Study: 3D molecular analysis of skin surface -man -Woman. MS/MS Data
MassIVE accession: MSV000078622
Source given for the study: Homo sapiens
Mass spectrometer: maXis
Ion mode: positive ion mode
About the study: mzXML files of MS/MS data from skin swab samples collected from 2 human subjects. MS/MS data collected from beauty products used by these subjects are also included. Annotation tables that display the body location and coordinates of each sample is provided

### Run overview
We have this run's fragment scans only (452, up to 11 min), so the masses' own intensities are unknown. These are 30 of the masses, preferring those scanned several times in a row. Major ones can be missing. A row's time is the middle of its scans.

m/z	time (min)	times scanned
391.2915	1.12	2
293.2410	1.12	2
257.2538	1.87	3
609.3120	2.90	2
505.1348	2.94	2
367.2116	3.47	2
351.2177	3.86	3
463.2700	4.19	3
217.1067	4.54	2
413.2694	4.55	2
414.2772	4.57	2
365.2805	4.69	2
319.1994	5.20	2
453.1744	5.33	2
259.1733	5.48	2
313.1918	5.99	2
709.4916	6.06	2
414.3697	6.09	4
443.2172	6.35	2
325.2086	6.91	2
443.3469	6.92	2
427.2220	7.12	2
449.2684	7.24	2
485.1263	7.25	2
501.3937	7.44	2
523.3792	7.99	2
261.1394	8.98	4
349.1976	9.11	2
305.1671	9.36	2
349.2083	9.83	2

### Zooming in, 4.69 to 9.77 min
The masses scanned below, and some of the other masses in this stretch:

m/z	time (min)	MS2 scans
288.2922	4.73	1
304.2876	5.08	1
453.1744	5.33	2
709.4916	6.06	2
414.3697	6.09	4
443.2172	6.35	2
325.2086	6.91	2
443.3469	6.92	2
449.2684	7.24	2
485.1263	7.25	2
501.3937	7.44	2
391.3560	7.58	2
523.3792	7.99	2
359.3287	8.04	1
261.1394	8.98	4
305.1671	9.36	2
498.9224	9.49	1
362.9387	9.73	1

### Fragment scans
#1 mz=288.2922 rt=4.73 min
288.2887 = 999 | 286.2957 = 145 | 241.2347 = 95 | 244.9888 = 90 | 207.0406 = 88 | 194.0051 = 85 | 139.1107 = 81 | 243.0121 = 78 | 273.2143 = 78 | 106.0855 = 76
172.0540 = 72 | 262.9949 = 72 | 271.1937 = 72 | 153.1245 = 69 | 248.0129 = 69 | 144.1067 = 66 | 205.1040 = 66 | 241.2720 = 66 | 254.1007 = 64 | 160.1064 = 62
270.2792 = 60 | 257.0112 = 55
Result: Ion formula probably C17H38NO2+. A better scan would help confirm this.

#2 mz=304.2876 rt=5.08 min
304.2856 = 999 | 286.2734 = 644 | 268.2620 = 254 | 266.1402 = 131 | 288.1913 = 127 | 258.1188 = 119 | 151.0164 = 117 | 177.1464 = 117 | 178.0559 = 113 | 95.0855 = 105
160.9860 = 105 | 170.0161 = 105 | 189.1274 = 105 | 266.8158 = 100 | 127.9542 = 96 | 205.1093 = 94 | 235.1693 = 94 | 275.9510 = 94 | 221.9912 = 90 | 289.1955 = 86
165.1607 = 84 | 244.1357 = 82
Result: Ion formula probably C17H38NO3+. A better scan would help confirm this.

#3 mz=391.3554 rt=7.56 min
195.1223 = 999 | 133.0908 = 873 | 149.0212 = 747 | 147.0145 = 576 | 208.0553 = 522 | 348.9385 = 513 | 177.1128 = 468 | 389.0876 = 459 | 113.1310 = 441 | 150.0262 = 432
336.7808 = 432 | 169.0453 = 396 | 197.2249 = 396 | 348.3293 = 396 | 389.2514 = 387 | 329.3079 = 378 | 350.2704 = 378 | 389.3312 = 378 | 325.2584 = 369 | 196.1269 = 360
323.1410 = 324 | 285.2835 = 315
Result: Ion formula probably C24H48NaO2+. This ion alone may not settle the call. Much of the strong signal is not assigned to this ion.

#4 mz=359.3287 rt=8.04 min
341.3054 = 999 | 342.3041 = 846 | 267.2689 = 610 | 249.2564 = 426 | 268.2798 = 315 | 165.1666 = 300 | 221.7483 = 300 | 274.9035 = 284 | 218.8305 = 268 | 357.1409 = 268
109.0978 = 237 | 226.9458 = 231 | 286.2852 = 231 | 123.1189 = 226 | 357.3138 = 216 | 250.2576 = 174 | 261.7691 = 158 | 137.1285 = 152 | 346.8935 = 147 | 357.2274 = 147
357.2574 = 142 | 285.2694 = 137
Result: Ion formula probably C20H43N2O3+. Much of the strong signal is not assigned to this ion.

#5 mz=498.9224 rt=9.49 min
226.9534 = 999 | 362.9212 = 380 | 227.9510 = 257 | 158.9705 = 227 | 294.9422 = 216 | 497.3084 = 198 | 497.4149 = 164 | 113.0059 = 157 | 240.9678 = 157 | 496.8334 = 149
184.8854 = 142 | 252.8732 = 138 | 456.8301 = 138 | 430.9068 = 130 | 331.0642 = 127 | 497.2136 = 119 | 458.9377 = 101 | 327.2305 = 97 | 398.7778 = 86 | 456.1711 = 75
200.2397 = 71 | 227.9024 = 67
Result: Likely inorganic or metal-containing ion. (p = 0.65)

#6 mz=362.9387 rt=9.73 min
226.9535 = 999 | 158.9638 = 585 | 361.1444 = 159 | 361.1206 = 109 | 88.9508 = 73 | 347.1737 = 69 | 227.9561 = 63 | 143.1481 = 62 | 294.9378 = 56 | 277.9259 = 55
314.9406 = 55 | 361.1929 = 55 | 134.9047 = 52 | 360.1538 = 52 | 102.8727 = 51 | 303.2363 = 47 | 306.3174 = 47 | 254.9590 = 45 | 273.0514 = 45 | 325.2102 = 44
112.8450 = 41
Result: Likely inorganic or metal-containing ion. (p = 0.80)

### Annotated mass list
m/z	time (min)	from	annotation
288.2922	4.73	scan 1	tentatively C17H38NO2+
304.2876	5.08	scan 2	tentatively C17H38NO3+
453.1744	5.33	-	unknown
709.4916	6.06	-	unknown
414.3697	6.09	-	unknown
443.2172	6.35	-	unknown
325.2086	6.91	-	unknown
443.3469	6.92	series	probably a PEG-type polymer or detergent, one of a series with steps of C2H4O
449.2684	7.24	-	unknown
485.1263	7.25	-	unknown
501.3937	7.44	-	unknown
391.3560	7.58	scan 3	tentatively C24H48NaO2+ (the spectrum may be mixed)
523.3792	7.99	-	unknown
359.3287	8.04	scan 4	tentatively C20H43N2O3+ (the spectrum may be mixed)
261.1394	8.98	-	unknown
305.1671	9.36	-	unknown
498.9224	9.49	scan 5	probably an inorganic or metal-containing ion
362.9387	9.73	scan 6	probably an inorganic or metal-containing ion